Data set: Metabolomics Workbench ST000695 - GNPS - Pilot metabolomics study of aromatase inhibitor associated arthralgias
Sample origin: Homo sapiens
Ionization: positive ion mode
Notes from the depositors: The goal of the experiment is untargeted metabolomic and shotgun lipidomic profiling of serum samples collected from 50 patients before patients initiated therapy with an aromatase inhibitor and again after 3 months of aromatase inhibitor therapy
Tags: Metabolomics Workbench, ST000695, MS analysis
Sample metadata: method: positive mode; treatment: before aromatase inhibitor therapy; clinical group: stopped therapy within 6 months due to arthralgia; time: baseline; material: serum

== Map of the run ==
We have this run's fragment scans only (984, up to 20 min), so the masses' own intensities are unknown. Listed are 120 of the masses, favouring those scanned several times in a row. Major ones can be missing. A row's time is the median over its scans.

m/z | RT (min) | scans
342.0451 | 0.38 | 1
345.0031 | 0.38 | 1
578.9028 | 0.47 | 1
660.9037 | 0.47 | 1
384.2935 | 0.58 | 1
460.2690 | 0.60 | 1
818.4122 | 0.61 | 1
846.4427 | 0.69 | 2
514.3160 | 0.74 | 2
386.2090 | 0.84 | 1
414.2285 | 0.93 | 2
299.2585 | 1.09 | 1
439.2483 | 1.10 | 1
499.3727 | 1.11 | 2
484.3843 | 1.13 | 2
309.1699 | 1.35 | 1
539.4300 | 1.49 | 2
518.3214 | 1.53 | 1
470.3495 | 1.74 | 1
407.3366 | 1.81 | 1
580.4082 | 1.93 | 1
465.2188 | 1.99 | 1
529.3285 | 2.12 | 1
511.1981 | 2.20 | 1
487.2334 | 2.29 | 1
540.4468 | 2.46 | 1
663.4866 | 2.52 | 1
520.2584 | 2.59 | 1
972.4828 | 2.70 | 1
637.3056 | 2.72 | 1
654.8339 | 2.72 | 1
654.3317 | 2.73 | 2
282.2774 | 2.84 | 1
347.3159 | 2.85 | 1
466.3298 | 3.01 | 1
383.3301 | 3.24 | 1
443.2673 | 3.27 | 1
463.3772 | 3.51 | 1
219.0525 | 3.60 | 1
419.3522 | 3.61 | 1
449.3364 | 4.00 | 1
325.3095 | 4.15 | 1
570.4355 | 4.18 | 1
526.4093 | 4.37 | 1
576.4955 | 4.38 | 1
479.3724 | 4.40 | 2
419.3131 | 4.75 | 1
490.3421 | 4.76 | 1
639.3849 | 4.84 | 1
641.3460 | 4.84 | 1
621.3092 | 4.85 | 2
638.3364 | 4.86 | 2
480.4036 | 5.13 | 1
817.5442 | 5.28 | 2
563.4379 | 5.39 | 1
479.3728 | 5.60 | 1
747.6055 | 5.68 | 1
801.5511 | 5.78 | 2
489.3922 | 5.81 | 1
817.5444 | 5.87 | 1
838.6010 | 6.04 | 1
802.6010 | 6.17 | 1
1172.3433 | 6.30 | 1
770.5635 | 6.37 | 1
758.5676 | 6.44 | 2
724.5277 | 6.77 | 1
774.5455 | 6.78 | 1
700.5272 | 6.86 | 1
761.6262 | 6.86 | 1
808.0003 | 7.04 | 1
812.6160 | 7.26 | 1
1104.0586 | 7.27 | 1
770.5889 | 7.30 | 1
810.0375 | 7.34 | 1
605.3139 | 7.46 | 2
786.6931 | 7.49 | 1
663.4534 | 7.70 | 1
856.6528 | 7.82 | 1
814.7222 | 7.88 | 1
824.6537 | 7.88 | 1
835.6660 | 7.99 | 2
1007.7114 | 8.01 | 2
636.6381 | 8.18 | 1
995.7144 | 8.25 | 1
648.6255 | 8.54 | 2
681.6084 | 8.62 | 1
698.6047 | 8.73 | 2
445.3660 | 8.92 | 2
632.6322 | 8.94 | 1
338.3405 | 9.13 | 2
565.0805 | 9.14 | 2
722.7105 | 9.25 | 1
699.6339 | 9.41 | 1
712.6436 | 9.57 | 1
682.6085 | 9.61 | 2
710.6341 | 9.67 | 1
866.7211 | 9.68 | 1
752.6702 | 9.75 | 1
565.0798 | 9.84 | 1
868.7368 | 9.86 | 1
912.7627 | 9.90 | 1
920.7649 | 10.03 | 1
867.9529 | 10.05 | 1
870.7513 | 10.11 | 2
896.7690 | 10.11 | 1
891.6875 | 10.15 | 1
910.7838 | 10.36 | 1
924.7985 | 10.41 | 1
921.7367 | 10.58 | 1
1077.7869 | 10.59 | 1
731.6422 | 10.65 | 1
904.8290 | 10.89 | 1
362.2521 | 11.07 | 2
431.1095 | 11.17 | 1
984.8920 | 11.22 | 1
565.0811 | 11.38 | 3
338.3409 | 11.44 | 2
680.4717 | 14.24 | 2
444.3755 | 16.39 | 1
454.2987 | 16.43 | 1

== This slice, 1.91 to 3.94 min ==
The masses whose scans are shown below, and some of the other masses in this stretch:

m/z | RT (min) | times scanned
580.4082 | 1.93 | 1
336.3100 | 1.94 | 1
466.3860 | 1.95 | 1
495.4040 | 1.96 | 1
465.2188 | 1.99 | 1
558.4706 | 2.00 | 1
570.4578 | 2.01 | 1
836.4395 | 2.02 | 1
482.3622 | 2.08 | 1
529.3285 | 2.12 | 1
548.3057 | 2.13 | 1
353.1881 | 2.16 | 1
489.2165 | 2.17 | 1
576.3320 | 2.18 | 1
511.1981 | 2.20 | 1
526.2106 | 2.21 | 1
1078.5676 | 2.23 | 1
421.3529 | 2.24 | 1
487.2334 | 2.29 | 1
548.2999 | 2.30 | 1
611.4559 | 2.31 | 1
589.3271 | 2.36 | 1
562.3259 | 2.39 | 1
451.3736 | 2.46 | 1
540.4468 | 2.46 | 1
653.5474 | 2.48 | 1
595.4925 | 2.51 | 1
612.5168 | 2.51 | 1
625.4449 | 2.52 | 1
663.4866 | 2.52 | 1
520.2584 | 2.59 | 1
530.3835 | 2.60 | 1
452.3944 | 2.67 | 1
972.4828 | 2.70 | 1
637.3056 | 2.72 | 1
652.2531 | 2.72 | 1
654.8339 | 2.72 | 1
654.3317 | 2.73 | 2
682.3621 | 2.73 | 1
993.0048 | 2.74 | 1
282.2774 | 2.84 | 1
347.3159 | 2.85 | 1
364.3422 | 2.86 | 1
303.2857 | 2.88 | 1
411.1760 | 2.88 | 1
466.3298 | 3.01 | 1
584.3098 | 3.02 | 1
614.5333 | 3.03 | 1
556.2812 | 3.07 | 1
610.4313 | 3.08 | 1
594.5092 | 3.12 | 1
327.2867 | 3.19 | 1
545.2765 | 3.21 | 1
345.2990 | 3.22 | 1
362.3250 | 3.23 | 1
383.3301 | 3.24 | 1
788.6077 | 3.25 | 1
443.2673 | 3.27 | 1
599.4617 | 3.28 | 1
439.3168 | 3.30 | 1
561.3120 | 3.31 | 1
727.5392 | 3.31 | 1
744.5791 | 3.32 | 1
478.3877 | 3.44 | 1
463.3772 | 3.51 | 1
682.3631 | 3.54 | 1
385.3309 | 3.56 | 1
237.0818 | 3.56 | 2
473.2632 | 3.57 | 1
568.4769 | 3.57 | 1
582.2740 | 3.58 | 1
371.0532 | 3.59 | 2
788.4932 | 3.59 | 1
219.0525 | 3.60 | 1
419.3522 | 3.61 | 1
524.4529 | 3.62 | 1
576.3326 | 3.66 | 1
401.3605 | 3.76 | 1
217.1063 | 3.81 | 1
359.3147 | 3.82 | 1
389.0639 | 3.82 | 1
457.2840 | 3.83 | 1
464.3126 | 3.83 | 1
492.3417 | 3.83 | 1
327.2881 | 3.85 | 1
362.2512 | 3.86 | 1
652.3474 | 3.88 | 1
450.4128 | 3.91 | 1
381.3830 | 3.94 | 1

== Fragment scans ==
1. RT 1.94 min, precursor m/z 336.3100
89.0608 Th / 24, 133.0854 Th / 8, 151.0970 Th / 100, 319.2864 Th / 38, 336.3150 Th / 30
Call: Likely Triethylene Glycol Monododecyl Ether, CCCCCCCCCCCCOCCOCCOCCO or a close isomer (C18H38O4, [M+NH4]+). Likely class: Organooxygen compounds.
Assigned peaks:
151.0970 = C6H15O4+
319.2864 = C18H39O4+ loss of NH3

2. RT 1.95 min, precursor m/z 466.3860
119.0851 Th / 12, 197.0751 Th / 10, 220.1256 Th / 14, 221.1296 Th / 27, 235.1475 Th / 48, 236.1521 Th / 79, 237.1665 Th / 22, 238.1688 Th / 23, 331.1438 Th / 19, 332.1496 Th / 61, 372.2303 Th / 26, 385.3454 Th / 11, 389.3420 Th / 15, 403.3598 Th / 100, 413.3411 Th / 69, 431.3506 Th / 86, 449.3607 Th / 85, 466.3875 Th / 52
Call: Ion formula probably C28H52NO4+.
Assigned peaks:
119.0851 = C9H11+
235.1475 = C18H19+
385.3454 = C27H45O+
389.3420 = C26H45O2+ loss of C2H7NO2
403.3598 = C27H47O2+ loss of CH5NO2
413.3411 = C28H45O2+ loss of 2 H2O + NH3
431.3506 = C28H47O3+ loss of H2O + NH3
449.3607 = C28H49O4+ loss of NH3
466.3875 = C28H52NO4+ (precursor)
Ranked candidates for C28H48O4 [M+NH4]+:
0.11 CC(C)CCCC(C)C1CCC2C(CC(=O)O)C(C3(C)CCC(O)CC3=O)CCC2(C)C1
0.07 octacos-18-ene-2,3,10,16-tetrone, CCCCCCCCCC=CCC(=O)CCCCCC(=O)CCCCCCC(=O)C(C)=O
0.82 other

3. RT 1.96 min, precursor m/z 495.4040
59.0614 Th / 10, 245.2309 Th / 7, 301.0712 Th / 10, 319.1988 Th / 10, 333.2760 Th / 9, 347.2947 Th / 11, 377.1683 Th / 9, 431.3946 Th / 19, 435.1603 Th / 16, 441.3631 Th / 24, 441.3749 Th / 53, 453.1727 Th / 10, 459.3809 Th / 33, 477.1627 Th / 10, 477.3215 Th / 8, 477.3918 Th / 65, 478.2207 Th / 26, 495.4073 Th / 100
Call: Ion formula probably C30H55O5+.

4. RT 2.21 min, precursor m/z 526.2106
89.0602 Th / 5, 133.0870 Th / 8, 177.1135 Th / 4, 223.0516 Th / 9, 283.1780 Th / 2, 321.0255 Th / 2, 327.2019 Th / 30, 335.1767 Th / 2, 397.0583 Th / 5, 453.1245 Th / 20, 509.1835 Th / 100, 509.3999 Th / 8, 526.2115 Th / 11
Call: Mass differences fit NH3 to 509.1835. Low-mass fragments fit 89.0602 C4H9O2+.

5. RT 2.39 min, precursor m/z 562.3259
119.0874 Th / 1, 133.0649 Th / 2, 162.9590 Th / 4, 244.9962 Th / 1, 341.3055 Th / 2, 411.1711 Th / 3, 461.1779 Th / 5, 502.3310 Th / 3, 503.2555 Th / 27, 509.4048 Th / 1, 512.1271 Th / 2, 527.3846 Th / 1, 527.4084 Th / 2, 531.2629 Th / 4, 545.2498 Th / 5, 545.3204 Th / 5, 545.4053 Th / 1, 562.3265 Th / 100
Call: Likely formula C26H54NO7P ([M+K]+, ion C26H54KNO7P+). Likely class: Glycerophospholipids. This scan alone may not settle the call.
Assigned peaks:
133.0649 = C9H9O+
244.9962 = C7H11KO5P+
341.3055 = C21H41O3+
503.2555 = C23H45KO7P+ loss of C3H9N
562.3265 = C26H54KNO7P+ (precursor)

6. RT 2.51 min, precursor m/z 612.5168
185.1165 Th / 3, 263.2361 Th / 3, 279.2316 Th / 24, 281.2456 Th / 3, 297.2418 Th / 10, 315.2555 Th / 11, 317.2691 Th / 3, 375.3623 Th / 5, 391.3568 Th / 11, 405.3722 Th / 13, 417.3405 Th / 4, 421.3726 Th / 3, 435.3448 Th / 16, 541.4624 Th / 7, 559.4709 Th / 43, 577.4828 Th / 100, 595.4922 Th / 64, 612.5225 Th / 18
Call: Likely formula C36H66O6 ([M+NH4]+, ion C36H70NO6+).
Assigned peaks:
279.2316 = C18H31O2+
297.2418 = C18H33O3+
315.2555 = C21H33NO+•
375.3623 = C26H47O+
391.3568 = C26H47O2+
405.3722 = C27H49O2+
541.4624 = C36H61O3+
559.4709 = C36H63O4+ loss of 2 H2O + NH3
577.4828 = C36H65O5+ loss of H2O + NH3
595.4922 = C36H67O6+ loss of NH3
612.5225 = C36H70NO6+ (precursor)

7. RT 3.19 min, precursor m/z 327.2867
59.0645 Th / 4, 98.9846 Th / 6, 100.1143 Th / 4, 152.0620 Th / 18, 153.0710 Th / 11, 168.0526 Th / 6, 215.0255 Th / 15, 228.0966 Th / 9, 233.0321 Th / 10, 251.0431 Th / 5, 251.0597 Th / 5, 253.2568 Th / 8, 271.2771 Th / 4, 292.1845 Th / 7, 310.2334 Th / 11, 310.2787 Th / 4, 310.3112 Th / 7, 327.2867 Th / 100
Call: Ion formula C20H39O3+; adduct and structure open. This scan alone may not settle the call.

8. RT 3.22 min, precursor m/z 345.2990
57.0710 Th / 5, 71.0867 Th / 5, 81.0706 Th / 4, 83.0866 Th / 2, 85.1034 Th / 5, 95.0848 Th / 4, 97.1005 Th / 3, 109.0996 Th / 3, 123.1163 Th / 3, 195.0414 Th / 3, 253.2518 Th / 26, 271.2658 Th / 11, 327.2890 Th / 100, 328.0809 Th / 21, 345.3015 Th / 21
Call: Ion formula C20H41O4+; adduct and structure open. Likely class: Glycerolipids.
Assigned peaks:
57.0710 = C4H9+
71.0867 = C5H11+
95.0848 = C7H11+
253.2518 = C17H33O+ loss of C3H8O3
327.2890 = C20H39O3+ loss of H2O
345.3015 = C20H41O4+ (precursor)

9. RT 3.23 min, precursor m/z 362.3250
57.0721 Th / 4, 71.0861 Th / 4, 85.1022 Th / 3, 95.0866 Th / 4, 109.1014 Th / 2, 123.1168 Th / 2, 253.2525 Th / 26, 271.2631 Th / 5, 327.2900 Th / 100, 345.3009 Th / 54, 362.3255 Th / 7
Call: Likely the lipid MG 17:0 (C20H40O4, [M+NH4]+).
Assigned peaks:
253.2525 = C17H33O+
271.2631 = C17H35O2+ loss of C3H9NO2
327.2900 = C20H39O3+ loss of H2O + NH3
345.3009 = C20H41O4+ loss of NH3
362.3255 = C20H44NO4+ (precursor)

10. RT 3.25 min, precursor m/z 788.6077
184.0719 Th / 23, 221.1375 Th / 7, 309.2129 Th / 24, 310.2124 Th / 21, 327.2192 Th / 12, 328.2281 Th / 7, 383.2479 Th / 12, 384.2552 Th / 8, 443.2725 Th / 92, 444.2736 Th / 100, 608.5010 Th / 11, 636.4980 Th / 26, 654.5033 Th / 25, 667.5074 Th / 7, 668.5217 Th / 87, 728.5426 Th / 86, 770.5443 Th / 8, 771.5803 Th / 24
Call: Mass differences fit NH3 to 771.5803.

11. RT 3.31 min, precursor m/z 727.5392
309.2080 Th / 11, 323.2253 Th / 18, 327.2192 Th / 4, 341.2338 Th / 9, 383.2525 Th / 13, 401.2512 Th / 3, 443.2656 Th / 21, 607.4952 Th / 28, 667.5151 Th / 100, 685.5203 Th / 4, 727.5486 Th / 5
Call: Candidate ion formulas, none certain: C40H76N2O7P+, score 0.11.

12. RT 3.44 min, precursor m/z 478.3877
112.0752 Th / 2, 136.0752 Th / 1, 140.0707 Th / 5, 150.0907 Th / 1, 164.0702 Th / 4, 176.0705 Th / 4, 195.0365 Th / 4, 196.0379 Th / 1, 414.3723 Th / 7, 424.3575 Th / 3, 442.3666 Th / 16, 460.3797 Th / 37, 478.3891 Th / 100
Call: Ion formula C29H52NO4+; adduct and structure open.
Assigned peaks:
112.0752 = C6H10NO+
140.0707 = C7H10NO2+
164.0702 = C9H10NO2+
176.0705 = C10H10NO2+
414.3723 = C28H48NO+ loss of CH2O2 + H2O
424.3575 = C29H46NO+ loss of 3 H2O
442.3666 = C29H48NO2+ loss of 2 H2O
460.3797 = C29H50NO3+ loss of H2O
478.3891 = C29H52NO4+ (precursor)

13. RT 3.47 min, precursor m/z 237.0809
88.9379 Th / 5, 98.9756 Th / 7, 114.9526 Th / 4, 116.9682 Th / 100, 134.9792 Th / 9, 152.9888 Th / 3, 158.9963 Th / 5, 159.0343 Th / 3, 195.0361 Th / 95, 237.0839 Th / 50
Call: Reads as inorganic or metal-containing ion.

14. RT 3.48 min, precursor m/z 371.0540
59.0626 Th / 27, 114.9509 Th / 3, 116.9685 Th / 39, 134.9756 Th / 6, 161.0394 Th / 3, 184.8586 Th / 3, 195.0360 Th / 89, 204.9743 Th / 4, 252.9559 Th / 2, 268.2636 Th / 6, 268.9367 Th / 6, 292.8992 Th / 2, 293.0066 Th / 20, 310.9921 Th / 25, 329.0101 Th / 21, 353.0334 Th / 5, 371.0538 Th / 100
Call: Reads as metal adduct ion. This scan alone may not settle the call.

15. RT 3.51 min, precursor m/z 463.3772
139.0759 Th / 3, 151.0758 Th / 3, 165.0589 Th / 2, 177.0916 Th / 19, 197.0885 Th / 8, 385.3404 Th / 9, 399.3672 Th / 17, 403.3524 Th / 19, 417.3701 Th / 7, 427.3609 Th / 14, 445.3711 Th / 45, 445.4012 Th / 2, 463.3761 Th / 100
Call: Ion formula probably C29H51O4+. This scan alone may not settle the call.
Assigned peaks:
139.0759 = C8H11O2+
151.0758 = C9H11O2+
177.0916 = C11H13O2+
417.3701 = C28H49O2+ loss of CH2O2
445.3711 = C29H49O3+ loss of H2O
463.3761 = C29H51O4+ (precursor)
Ranked candidates for C29H50O4 [M+H]+:
0.18 Alpha-Tocospiro A, CC(=O)C1(O)C(C)=C(C)C(=O)C12CCC(C)(CCCC(C)CCCC(C)CCCC(C)C)O2
0.09 CC(=O)C12OC(C)(CCCC(C)CCCC(C)CCCC(C)C)CCC1(O)C(=O)C(C)=C2C
0.06 CC1=C2CCC(C)(CCCC(C)CCCC(C)CCCC(C)C)OC23OC3(C)C(C)(O)C1=O
0.05 CC1=C(C)C(=O)C2(CCC(C)(CCCC(C)CCCC(C)CCCC(C)C)O2)C(C)(O)C1=O
0.03 CC1=C(CCC(C)(O)CCCC(C)CCCC(C)CCCC(C)C)C(=O)C2(C)OC2(C)C1=O
0.59 other

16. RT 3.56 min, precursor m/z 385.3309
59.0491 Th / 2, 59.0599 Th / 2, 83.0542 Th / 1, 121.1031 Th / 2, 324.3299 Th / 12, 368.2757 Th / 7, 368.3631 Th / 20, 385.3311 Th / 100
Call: Low-mass fragments fit 59.0599 C2H7N2+, 59.0491 C3H7O+.

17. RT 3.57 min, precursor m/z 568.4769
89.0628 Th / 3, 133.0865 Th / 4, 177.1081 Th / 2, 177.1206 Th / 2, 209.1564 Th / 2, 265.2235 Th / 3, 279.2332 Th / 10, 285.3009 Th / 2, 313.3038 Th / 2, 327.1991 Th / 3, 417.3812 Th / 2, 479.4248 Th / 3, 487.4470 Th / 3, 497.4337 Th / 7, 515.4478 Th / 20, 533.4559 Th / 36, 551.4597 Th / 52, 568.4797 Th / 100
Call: Ion formula probably C30H66NO8+. The call may need more than this one scan.

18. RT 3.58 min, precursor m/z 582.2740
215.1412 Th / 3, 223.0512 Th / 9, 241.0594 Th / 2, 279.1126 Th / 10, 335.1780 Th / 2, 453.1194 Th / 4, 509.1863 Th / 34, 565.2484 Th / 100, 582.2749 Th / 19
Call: Ion formula probably C29H46NO7P2+.
Assigned peaks:
453.1194 = C21H27O7P2+
509.1863 = C25H35O7P2+ loss of C4H11N
565.2484 = C29H43O7P2+ loss of NH3
582.2749 = C29H46NO7P2+ (precursor)

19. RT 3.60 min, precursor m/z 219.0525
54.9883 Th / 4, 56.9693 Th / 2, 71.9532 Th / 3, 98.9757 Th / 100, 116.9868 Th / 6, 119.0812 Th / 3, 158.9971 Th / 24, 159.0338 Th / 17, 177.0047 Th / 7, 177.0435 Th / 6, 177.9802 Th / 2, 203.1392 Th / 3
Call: Reads as metal adduct ion.

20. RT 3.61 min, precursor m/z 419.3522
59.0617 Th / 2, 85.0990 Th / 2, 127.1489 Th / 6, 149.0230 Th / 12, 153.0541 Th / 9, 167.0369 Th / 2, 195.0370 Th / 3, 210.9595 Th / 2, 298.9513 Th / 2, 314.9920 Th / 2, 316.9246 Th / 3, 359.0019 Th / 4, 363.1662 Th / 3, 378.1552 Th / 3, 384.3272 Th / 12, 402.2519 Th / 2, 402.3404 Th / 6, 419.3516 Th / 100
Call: Low-mass fragments fit 127.1489 C9H19+.

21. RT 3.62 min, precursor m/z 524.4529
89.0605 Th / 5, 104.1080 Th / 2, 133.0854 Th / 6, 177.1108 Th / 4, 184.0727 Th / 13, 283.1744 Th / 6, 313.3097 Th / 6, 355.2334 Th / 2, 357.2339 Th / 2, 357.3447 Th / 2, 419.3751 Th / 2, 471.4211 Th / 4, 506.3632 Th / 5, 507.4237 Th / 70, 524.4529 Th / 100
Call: Tentatively CCCCCCCCCCCCCCCCOCCOCCOCCOCCOCCOCCO or a related isomer (C28H58O7, [M+NH4]+).
Assigned peaks:
283.1744 = C12H27O7+
507.4237 = C28H59O7+ loss of NH3
524.4529 = C28H62NO7+ (precursor)

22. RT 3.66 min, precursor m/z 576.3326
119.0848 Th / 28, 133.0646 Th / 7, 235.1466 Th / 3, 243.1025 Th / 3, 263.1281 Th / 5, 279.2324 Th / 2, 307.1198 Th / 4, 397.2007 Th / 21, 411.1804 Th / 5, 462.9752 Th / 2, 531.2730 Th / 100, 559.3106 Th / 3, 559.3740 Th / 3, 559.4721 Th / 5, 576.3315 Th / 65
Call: Candidate ion formulas, none certain: C35H46NO6+, score 0.14.

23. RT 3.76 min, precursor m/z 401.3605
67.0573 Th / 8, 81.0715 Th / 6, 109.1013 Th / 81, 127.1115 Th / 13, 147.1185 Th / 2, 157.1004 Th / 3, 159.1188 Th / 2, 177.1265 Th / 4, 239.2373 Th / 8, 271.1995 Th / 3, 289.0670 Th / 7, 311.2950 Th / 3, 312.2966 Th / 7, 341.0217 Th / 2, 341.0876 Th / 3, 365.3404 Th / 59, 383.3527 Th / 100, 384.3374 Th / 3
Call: Likely formula C24H48O4 ([M+H]+, ion C24H49O4+). Likely class: Fatty Acyls.
Assigned peaks:
109.1013 = C8H13+
127.1115 = C8H15O+
177.1265 = C12H17O+
239.2373 = C16H31O+
365.3404 = C24H45O2+ loss of 2 H2O
383.3527 = C24H47O3+ loss of H2O

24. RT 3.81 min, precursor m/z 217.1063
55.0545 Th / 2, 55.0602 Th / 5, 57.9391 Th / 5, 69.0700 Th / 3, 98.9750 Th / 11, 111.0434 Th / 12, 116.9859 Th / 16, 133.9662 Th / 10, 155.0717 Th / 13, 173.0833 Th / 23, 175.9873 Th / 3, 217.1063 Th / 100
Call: Ion formula probably C9H14N4NaO+.

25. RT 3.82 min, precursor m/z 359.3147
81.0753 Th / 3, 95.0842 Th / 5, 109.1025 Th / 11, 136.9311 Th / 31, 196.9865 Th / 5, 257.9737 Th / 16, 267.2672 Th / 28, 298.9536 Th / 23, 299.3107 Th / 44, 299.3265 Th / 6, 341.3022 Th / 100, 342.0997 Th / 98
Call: Ion formula probably C21H43O4+. This scan alone may not settle the call.

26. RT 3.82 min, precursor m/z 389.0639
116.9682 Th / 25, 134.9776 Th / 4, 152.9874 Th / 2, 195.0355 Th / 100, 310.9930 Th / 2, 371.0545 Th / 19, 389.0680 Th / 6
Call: The ion at 195.0355 would be the monomer if this is a proton-bound dimer. Mass differences fit H2O to 371.0545.

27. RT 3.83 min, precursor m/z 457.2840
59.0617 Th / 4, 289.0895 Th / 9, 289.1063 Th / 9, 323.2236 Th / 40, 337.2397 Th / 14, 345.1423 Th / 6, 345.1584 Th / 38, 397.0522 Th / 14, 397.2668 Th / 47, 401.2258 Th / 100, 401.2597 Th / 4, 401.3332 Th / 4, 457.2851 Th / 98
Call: Ion formula probably C28H42O3P+. This scan alone may not settle the call.
Assigned peaks:
401.2258 = C24H34O3P+ loss of C4H8
457.2851 = C28H42O3P+ (precursor)
Ranked candidates for C28H41O3P [M+H]+:
0.17 CC(C)(C)c1cc(C(C)(C)C)c2op(O)oc3c(C(C)(C)C)cc(C(C)(C)C)cc3c2c1
0.83 other

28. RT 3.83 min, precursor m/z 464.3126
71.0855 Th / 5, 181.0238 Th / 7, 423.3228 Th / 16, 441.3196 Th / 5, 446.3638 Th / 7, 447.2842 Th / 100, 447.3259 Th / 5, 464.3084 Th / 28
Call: Candidate ion formulas, none certain: C25H42N3O5+, score 0.37. Low-mass fragments fit 71.0855 C5H11+.

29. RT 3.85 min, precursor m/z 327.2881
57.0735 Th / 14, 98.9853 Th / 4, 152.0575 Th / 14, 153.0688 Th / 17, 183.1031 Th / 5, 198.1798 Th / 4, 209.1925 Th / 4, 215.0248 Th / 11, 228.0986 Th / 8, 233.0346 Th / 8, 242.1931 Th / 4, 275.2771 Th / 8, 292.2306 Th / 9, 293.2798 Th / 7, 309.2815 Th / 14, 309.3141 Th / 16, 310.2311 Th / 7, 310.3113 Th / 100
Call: Ion formula probably C20H39O3+. The call may need more than this one scan.

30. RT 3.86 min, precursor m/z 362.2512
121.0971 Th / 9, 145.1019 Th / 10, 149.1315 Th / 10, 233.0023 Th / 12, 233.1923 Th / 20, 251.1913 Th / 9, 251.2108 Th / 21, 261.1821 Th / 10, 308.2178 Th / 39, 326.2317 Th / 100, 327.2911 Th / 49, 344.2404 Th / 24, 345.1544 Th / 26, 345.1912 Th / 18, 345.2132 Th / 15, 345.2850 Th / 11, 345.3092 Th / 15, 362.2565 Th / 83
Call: Ion formula C18H36NO6+; adduct and structure open. This scan alone may not settle the call.

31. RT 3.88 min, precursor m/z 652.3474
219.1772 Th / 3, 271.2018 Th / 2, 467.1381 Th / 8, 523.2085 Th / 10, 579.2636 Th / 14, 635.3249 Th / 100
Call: Ion formula probably C34H56NO7P2+.
Assigned peaks:
467.1381 = C22H29O7P2+
579.2636 = C30H45O7P2+ loss of C4H11N
635.3249 = C34H53O7P2+ loss of NH3

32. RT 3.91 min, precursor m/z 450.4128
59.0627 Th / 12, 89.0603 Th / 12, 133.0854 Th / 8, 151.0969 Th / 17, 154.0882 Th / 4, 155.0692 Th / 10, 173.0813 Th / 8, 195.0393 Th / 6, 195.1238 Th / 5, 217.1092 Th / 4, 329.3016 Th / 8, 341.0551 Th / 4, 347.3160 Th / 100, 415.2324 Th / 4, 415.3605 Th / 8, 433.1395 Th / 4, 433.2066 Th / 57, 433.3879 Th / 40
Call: Likely formula C25H52O5 ([M+NH4]+, ion C25H56NO5+).
Assigned peaks:
151.0969 = C6H15O4+
195.1238 = C8H19O5+
347.3160 = C20H43O4+
433.3879 = C25H53O5+ loss of NH3

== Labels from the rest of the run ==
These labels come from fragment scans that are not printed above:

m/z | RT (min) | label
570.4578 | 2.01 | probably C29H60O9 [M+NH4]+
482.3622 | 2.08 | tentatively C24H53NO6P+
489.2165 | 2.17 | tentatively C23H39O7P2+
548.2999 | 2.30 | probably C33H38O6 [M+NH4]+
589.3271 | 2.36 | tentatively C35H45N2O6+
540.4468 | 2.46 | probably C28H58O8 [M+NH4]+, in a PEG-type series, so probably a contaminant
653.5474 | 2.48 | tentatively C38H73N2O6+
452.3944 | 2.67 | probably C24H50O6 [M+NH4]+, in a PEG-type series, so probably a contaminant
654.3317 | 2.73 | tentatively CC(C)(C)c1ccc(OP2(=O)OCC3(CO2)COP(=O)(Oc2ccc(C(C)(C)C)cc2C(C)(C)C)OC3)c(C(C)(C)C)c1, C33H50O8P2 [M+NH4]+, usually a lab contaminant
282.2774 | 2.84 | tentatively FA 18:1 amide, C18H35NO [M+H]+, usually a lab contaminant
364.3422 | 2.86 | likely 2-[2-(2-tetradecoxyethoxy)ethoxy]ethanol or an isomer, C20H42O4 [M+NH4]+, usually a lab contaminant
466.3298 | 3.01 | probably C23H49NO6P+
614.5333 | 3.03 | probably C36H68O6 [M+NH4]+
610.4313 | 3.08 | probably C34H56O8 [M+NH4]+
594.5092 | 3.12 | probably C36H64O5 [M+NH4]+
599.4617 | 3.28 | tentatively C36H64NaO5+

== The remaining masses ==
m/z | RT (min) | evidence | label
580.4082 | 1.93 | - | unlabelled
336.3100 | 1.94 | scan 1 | likely Triethylene Glycol Monododecyl Ether or an isomer, C18H38O4 [M+NH4]+, usually a lab contaminant
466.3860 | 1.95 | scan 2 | tentatively C28H52NO4+
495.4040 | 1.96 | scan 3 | tentatively C30H55O5+
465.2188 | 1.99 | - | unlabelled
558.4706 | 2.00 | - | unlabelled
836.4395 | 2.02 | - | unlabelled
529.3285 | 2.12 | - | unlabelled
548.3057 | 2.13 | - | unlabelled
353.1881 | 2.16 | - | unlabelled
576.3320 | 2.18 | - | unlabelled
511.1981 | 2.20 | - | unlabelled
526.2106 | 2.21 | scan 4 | unlabelled
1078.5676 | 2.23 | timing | probably [2M+NH4]+ of the molecule that gives 548.2999 (C33H38O6)
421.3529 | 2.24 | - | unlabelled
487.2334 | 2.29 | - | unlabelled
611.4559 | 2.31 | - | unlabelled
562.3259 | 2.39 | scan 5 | probably C26H54NO7P [M+K]+
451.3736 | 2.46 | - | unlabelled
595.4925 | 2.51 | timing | probably [M+H]+ of the molecule that gives 612.5168 (C36H66O6)
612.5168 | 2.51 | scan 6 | probably C36H66O6 [M+NH4]+
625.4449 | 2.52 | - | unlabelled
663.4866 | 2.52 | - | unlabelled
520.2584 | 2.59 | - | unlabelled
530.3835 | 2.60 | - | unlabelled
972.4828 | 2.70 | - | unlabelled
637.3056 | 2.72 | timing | probably [M+H]+ of the molecule that gives 654.3317 (C33H50O8P2), usually a lab contaminant
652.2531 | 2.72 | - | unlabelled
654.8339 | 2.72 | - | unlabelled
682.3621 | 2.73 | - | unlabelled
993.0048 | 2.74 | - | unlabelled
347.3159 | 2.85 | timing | probably [M+H]+ of the molecule that gives 364.3422 (likely 2-[2-(2-tetradecoxyethoxy)ethoxy]ethanol or an isomer), usually a lab contaminant
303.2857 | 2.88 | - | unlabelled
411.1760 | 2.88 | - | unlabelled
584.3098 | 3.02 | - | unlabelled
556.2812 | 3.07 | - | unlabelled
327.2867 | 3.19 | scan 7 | probably C20H39O3+
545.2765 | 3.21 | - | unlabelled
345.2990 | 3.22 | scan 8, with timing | probably [M+H]+ of the molecule that gives 362.3250 (likely MG 17:0)
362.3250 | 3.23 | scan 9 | likely MG 17:0, C20H40O4 [M+NH4]+
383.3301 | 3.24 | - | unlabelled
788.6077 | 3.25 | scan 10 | unlabelled
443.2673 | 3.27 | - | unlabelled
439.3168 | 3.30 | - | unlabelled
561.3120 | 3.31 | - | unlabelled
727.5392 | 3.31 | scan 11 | unlabelled
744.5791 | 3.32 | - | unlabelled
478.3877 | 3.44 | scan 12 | C29H52NO4+
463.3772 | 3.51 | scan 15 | tentatively C29H51O4+
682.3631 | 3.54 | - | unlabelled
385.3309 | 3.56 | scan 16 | unlabelled
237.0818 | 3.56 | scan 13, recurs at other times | probably an inorganic or metal-containing ion (perhaps background, or a peak's tail)
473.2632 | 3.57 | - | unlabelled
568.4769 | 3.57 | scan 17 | tentatively C30H66NO8+
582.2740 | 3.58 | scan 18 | tentatively C29H46NO7P2+
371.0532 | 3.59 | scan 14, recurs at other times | probably a metal adduct ion (perhaps background, or a peak's tail)
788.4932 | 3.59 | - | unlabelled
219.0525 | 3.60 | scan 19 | probably a metal adduct ion
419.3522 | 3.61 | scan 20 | unlabelled
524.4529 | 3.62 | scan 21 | tentatively CCCCCCCCCCCCCCCCOCCOCCOCCOCCOCCOCCO or an isomer, C28H58O7 [M+NH4]+, usually a lab contaminant
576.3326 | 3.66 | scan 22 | unlabelled
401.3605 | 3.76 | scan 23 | probably C24H48O4 [M+H]+
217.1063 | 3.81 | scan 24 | tentatively C9H14N4NaO+
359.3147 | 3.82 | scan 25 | tentatively C21H43O4+
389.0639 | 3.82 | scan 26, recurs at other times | unlabelled (perhaps background, or a peak's tail)
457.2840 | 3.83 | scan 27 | tentatively C28H42O3P+
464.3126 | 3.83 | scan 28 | unlabelled
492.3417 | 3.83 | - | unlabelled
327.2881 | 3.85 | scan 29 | tentatively C20H39O3+
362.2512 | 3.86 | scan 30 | probably C18H36NO6+
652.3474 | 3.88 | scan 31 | tentatively C34H56NO7P2+
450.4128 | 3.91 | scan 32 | probably C25H52O5 [M+NH4]+
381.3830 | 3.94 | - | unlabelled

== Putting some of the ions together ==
- At 2.30 min, 2 masses probably come from one molecule, C33H38O6: 548.2999 [M+NH4]+ and 1078.5676 [2M+NH4]+.
- At 2.51 min, 2 masses probably come from one molecule, C36H66O6: 612.5168 [M+NH4]+ and 595.4925 [M+H]+.
- At 2.73 min, 2 masses probably come from one molecule, tentatively CC(C)(C)c1ccc(OP2(=O)OCC3(CO2)COP(=O)(Oc2ccc(C(C)(C)C)cc2C(C)(C)C)OC3)c(C(C)(C)C)c1 (C33H50O8P2), usually a lab contaminant: 654.3317 [M+NH4]+ and 637.3056 [M+H]+.
- At 2.86 min, 2 masses probably come from one molecule, likely 2-[2-(2-tetradecoxyethoxy)ethoxy]ethanol or an isomer (C20H42O4), usually a lab contaminant: 364.3422 [M+NH4]+ and 347.3159 [M+H]+.
- At 3.23 min, 2 masses probably come from one molecule, likely MG 17:0 (C20H40O4): 362.3250 [M+NH4]+ and 345.2990 [M+H]+.